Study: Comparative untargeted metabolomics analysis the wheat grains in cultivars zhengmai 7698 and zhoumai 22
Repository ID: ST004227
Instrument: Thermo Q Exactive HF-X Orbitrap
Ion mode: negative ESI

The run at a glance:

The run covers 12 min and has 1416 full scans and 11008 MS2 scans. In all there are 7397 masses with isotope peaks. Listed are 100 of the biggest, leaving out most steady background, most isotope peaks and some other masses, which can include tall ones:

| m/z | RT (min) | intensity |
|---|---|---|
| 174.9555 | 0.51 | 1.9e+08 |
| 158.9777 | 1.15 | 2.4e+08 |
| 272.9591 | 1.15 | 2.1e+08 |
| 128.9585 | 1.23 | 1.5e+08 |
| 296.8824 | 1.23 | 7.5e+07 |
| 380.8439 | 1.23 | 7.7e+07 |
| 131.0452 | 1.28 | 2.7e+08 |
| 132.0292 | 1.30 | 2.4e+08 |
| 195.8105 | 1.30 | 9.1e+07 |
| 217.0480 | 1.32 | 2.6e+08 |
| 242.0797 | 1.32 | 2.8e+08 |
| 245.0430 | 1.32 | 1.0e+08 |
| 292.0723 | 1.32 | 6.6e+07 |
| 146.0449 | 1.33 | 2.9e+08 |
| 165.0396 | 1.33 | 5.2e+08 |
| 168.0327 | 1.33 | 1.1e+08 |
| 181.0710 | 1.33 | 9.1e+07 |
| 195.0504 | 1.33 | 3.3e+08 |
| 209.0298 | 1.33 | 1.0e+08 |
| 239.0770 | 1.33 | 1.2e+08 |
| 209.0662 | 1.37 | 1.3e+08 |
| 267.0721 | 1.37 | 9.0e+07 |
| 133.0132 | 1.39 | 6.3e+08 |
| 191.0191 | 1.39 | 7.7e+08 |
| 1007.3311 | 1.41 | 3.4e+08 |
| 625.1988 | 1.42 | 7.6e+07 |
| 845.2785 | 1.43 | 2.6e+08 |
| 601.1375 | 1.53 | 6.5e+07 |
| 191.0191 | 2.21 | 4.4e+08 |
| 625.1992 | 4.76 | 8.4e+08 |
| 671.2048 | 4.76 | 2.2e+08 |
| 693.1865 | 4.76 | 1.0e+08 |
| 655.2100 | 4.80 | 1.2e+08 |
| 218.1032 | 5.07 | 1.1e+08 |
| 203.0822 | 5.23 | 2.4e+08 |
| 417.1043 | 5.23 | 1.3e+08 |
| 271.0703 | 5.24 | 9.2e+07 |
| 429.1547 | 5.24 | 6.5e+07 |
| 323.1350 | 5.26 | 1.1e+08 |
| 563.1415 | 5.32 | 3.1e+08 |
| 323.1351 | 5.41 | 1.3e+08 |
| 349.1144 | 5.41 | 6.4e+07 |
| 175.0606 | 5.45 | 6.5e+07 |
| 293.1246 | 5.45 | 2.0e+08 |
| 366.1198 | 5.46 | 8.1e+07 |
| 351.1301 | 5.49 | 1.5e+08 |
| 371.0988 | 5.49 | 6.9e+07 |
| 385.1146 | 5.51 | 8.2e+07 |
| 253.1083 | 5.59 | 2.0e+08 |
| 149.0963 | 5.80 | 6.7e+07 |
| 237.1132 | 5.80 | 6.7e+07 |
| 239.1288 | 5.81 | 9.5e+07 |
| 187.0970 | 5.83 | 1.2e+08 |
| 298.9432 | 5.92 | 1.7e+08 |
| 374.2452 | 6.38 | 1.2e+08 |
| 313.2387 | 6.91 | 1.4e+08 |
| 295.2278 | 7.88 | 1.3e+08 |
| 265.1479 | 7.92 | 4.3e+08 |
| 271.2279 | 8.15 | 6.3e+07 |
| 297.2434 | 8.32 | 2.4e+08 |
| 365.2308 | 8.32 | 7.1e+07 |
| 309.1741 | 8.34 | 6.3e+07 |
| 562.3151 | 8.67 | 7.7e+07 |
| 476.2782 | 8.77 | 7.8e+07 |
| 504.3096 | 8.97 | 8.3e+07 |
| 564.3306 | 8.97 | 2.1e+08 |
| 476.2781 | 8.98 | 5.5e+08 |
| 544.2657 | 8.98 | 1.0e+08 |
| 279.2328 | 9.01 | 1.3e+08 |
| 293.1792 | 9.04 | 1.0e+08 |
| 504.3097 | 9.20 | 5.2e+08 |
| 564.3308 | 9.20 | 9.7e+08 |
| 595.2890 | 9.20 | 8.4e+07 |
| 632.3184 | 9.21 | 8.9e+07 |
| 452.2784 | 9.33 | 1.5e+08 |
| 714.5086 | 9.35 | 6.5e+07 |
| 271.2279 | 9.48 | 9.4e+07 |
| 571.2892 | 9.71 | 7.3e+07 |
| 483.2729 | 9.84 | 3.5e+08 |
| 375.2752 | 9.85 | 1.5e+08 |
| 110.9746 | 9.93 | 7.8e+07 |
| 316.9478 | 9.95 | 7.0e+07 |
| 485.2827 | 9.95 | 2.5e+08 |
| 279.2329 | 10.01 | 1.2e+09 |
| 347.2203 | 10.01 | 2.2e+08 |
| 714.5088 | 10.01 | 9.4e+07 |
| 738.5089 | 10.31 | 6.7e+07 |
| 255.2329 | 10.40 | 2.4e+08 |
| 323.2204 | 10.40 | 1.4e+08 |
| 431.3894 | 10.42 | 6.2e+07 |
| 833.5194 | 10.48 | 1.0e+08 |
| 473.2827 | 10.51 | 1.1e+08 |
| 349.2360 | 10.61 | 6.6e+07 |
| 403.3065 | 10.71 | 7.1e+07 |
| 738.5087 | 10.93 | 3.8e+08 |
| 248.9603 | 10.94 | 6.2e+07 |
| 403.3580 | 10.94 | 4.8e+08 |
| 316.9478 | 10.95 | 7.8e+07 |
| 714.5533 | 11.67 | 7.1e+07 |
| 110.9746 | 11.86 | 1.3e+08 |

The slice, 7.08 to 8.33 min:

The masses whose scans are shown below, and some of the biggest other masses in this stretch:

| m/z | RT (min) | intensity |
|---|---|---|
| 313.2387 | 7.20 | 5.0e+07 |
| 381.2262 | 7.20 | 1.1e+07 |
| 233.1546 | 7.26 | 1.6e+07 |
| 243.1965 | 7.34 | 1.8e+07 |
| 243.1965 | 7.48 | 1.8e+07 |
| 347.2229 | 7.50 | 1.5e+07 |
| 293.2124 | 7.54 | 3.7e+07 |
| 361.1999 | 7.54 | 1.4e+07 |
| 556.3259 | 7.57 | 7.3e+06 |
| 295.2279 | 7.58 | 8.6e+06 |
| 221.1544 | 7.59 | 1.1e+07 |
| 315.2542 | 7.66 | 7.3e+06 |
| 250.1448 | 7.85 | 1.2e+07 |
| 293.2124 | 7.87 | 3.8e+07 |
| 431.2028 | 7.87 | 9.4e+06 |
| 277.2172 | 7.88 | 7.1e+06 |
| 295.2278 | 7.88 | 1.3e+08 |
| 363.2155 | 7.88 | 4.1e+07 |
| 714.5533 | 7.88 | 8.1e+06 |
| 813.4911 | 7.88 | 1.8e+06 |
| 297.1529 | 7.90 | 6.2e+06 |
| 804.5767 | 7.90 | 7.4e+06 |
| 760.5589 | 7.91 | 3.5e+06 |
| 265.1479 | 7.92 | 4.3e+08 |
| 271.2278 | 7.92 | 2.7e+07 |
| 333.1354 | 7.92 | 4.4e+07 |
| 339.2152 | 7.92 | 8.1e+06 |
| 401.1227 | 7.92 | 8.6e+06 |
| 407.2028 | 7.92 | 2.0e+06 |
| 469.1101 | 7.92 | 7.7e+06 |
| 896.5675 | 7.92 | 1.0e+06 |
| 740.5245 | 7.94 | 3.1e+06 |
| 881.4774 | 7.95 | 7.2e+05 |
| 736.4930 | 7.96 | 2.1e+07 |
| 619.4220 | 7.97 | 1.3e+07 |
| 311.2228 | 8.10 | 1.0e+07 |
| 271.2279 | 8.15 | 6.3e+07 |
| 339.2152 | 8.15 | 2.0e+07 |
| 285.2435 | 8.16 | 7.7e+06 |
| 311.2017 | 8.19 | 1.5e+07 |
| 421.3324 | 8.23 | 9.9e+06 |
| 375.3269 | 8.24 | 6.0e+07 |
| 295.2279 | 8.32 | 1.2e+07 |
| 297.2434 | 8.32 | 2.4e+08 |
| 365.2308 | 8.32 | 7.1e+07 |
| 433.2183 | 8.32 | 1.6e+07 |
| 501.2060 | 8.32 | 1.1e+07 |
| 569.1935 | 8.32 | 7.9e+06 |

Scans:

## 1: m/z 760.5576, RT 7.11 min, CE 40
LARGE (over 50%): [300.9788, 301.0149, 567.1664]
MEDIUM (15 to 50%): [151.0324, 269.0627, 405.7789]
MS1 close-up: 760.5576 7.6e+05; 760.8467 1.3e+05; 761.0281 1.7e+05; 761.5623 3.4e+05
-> Tentative composition C41H78NO11-. Another ion of the same compound would help confirm this. Some main peaks are unassigned, so the spectrum may be mixed.

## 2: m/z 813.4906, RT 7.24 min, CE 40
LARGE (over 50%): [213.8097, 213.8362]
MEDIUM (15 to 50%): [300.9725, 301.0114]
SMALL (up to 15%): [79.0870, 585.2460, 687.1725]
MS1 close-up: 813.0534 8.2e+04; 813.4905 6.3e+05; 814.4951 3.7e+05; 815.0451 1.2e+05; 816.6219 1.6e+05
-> Tentative composition C43H74O12P-. Another ion of the same compound would help confirm this. Some main peaks are unassigned, so the spectrum may be mixed.

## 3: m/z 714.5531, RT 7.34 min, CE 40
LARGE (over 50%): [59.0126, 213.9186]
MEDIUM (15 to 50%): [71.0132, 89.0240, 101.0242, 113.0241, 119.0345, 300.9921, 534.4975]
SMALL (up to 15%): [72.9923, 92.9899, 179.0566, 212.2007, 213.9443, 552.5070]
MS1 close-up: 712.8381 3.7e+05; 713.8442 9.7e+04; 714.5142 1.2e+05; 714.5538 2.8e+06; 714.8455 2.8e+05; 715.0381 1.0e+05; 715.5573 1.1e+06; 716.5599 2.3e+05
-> Ion formula C40H76NO9-; adduct and structure open. Estimated probability 0.93.
Peaks: 59.0126 C2H3O2-; 71.0132 C3H3O2-; 72.9923 C2HO3-; 89.0240 C3H5O3-; 101.0242 C4H5O3-; 113.0241 C5H5O3-; 119.0345 C4H7O4-; 212.2007 C13H26NO-

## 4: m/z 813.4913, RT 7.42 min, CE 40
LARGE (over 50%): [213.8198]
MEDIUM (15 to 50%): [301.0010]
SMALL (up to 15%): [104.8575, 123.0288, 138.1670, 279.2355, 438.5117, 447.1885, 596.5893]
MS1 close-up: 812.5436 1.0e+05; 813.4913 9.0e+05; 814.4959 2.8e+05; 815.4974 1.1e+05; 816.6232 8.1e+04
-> Tentative composition C43H74O12P-. Another ion of the same compound would help confirm this. Some main peaks are unassigned, so the spectrum may be mixed.

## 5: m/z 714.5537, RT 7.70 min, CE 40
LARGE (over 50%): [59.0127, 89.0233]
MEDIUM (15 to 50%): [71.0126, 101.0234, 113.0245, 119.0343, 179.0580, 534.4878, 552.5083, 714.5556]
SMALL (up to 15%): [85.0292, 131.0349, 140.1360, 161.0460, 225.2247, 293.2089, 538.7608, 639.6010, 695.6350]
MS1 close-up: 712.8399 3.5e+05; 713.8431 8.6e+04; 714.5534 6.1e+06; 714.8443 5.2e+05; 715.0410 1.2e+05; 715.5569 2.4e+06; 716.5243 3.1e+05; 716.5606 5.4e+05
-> Likely formula C40H77NO9 ([M-H]-, ion C40H76NO9-). Estimated probability 0.93.
Peaks: 59.0127 C2H3O2-; 71.0126 C3H3O2-; 85.0292 C4H5O2-; 89.0233 C3H5O3-; 101.0234 C4H5O3-; 113.0245 C5H5O3-; 119.0343 C4H7O4-; 131.0349 C5H7O4-; 179.0580 C9H9NO3-•; 293.2089 C18H29O3-; 714.5556 C40H76NO9- precursor

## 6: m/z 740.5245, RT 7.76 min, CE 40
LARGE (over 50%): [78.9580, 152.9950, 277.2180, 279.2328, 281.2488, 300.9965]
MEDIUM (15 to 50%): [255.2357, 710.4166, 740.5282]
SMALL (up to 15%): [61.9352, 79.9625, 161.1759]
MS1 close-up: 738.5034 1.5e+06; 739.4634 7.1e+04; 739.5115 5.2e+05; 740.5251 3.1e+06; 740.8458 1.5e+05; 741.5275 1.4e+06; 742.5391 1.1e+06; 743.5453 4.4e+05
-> Tentative composition C41H75NO8P-.

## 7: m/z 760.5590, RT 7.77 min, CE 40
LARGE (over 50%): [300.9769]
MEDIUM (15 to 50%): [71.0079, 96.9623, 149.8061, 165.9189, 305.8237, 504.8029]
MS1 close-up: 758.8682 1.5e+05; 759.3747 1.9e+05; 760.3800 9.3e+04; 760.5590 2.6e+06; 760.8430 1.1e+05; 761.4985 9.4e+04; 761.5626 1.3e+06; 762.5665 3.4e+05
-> Appears at about the same time as scan 5, and the two masses fit one molecule, C40H77NO9, as [M-H]- there and [M+HCOO]- here. That would make the ion C41H78NO11-.

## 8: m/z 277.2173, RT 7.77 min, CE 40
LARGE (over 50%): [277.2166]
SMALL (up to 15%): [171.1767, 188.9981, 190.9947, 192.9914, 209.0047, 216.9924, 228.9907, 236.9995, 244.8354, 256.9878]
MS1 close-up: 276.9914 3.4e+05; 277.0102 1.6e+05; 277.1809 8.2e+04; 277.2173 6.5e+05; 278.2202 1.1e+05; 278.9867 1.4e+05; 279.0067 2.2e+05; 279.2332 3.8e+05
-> Ion formula C18H29O2-; adduct and structure open. A better scan would help confirm this.

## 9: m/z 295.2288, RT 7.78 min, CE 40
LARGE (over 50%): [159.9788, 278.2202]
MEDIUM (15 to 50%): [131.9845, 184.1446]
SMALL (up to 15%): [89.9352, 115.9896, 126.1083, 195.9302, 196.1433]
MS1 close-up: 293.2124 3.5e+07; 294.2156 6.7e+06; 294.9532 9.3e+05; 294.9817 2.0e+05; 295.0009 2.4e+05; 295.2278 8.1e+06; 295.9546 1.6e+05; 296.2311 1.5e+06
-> Ion formula C18H31O3-; adduct and structure open. A better scan would help confirm this. Some main peaks are unassigned, so the spectrum may be mixed.

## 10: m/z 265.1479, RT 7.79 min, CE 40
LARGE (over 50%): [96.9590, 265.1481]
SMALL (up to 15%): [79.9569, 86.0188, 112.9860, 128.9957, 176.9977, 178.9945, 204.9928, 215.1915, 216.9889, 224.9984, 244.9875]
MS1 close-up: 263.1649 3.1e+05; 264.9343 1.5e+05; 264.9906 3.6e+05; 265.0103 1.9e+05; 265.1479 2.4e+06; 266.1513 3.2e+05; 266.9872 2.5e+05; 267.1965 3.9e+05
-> Formula candidates: C12H25O4S- 0.57. The first would be C12H26O4S as [M-H]-.

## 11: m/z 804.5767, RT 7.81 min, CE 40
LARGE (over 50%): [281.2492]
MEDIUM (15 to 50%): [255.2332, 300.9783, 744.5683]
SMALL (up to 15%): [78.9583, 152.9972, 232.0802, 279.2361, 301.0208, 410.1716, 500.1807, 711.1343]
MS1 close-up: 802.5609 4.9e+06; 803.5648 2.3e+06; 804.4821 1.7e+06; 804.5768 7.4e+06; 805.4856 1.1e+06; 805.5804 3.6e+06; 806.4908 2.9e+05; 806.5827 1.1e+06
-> Ion formula C43H83NO10P-; adduct and structure open.

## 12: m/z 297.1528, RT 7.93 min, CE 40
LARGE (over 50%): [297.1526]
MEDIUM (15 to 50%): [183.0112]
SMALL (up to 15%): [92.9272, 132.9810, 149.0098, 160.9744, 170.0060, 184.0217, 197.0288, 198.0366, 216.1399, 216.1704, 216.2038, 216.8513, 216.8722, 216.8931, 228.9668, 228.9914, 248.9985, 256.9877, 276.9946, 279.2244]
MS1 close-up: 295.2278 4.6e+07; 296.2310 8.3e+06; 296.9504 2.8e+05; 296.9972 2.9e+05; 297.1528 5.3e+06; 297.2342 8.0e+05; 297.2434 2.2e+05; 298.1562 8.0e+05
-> Formula candidates: C16H25O3S- 0.13.

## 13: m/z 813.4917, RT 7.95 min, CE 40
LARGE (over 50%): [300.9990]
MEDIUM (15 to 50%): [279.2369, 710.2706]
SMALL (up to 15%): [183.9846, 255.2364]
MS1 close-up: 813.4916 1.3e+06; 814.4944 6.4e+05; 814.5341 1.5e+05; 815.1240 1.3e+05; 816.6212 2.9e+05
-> Tentative composition C43H74O12P-. Another ion of the same compound would help confirm this.

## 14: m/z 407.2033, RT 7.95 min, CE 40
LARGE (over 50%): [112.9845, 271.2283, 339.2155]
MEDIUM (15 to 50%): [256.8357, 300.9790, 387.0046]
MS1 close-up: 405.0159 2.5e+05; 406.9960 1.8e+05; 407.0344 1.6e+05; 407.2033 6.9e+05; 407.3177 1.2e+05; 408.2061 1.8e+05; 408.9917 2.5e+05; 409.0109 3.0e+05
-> Tentative composition C20H30F3O5-. Another ion of the same compound would help confirm this.

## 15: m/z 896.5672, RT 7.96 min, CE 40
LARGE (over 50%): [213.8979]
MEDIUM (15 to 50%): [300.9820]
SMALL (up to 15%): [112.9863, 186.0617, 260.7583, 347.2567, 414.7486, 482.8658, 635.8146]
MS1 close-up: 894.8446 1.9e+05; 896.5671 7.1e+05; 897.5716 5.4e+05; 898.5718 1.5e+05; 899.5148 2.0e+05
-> Tentative composition C48H83NO12P-. Some main peaks are unassigned, so the spectrum may be mixed.

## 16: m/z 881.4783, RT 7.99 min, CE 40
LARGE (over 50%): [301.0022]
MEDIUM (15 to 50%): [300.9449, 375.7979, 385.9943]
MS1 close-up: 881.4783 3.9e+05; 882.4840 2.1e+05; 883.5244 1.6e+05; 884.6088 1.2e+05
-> Tentative composition C44H73F3O12P-.

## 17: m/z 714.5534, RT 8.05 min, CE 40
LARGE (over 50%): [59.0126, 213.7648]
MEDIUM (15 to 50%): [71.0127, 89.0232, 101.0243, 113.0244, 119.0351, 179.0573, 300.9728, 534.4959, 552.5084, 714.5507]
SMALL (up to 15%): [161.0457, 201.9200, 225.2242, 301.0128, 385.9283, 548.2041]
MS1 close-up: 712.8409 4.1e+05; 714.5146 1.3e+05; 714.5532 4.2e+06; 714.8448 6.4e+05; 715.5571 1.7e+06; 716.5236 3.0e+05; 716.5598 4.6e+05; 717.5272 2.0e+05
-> Tentative composition C40H76NO9-. A better scan would help confirm this. Estimated probability 0.80.
Peaks: 59.0126 C2H3O2-; 71.0127 C3H3O2-; 89.0232 C3H5O3-; 101.0243 C4H5O3-; 113.0244 C5H5O3-; 179.0573 C9H9NO3-•; 714.5507 C40H76NO9- precursor

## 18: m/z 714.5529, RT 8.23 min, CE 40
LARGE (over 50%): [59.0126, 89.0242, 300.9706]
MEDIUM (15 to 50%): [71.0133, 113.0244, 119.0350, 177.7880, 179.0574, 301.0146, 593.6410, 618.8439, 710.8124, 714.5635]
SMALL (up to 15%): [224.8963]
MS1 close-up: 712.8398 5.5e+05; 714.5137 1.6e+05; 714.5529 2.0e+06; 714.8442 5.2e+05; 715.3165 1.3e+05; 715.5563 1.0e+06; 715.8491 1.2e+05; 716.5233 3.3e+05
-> Likely formula C40H77NO9 ([M-H]-, ion C40H76NO9-). A better scan would help confirm this. Estimated probability 0.87.
Peaks: 59.0126 C2H3O2-; 71.0133 C3H3O2-; 89.0242 C3H5O3-; 113.0244 C5H5O3-; 119.0350 C4H7O4-; 179.0574 C9H9NO3-•

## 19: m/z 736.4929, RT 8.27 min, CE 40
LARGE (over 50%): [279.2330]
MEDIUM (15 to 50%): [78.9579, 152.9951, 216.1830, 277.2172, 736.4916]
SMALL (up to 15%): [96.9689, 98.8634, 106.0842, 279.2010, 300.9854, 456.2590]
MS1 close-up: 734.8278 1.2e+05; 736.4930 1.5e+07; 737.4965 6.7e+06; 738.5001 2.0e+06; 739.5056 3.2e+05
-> Tentative composition C41H71NO8P-. A better scan would help confirm this.

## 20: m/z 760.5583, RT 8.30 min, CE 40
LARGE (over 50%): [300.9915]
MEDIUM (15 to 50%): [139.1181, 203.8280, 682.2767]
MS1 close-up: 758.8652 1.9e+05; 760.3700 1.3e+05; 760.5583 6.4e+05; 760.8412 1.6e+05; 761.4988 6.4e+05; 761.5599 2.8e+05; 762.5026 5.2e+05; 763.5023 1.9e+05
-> This mass peaks at the same time as that of scan 5, and together they fit one molecule, C40H77NO9, as [M-H]- there and [M+HCOO]- here. So this ion is probably C41H78NO11-.

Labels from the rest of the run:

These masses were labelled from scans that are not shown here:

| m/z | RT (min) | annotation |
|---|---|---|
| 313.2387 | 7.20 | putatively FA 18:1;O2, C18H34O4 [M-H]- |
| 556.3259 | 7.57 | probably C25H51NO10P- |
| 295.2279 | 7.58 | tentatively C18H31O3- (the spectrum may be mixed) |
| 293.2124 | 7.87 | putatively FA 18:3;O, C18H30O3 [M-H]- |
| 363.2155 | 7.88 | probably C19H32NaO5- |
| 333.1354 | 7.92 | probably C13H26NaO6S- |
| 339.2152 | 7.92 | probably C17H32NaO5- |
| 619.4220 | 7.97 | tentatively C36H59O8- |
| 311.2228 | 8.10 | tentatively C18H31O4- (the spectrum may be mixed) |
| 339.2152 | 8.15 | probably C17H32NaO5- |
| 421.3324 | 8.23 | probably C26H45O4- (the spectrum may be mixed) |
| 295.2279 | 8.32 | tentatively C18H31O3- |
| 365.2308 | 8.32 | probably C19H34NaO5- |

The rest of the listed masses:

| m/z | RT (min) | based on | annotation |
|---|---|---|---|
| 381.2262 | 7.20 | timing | probably [M-H+HCOONa]- of the molecule that gives 313.2387 (putatively FA 18:1;O2) |
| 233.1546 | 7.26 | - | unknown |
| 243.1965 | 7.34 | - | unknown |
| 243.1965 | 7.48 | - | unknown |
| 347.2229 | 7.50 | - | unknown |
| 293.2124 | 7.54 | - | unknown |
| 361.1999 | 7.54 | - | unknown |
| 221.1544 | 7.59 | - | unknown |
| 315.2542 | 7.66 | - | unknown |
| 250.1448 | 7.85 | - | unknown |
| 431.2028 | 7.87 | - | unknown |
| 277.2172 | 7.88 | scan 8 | probably C18H29O2- |
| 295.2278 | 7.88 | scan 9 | probably C18H31O3- (the spectrum may be mixed) |
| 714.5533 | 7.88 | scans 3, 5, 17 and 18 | probably C40H77NO9 [M-H]- |
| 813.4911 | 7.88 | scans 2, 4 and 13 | tentatively C43H74O12P- (the spectrum may be mixed) |
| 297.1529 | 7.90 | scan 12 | unknown |
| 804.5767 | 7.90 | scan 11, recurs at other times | probably C43H83NO10P- (perhaps background, or a peak's tail) |
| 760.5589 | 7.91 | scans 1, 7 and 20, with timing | probably [M+HCOO]- of the molecule that gives 714.5533 (C40H77NO9) |
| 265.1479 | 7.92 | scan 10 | unknown |
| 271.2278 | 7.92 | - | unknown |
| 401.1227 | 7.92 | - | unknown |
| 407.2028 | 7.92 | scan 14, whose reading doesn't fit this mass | unknown |
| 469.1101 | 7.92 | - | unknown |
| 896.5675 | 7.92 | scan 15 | tentatively C48H83NO12P- (the spectrum may be mixed) |
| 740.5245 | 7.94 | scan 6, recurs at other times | tentatively C41H75NO8P- (perhaps background, or a peak's tail) |
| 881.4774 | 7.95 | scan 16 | tentatively C44H73F3O12P- |
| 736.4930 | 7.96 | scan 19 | tentatively C41H71NO8P- |
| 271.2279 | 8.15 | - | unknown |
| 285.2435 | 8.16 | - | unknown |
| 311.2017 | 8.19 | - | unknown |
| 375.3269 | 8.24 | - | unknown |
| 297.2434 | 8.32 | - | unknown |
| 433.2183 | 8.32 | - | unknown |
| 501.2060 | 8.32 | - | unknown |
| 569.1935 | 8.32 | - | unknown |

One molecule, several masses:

- At 7.20 min, 2 masses probably come from one molecule, putatively FA 18:1;O2 (C18H34O4): 313.2387 [M-H]- and 381.2262 [M-H+HCOONa]-.
- At 7.88 min, 2 masses probably come from one molecule, C40H77NO9: 714.5533 [M-H]- and 760.5589 [M+HCOO]-.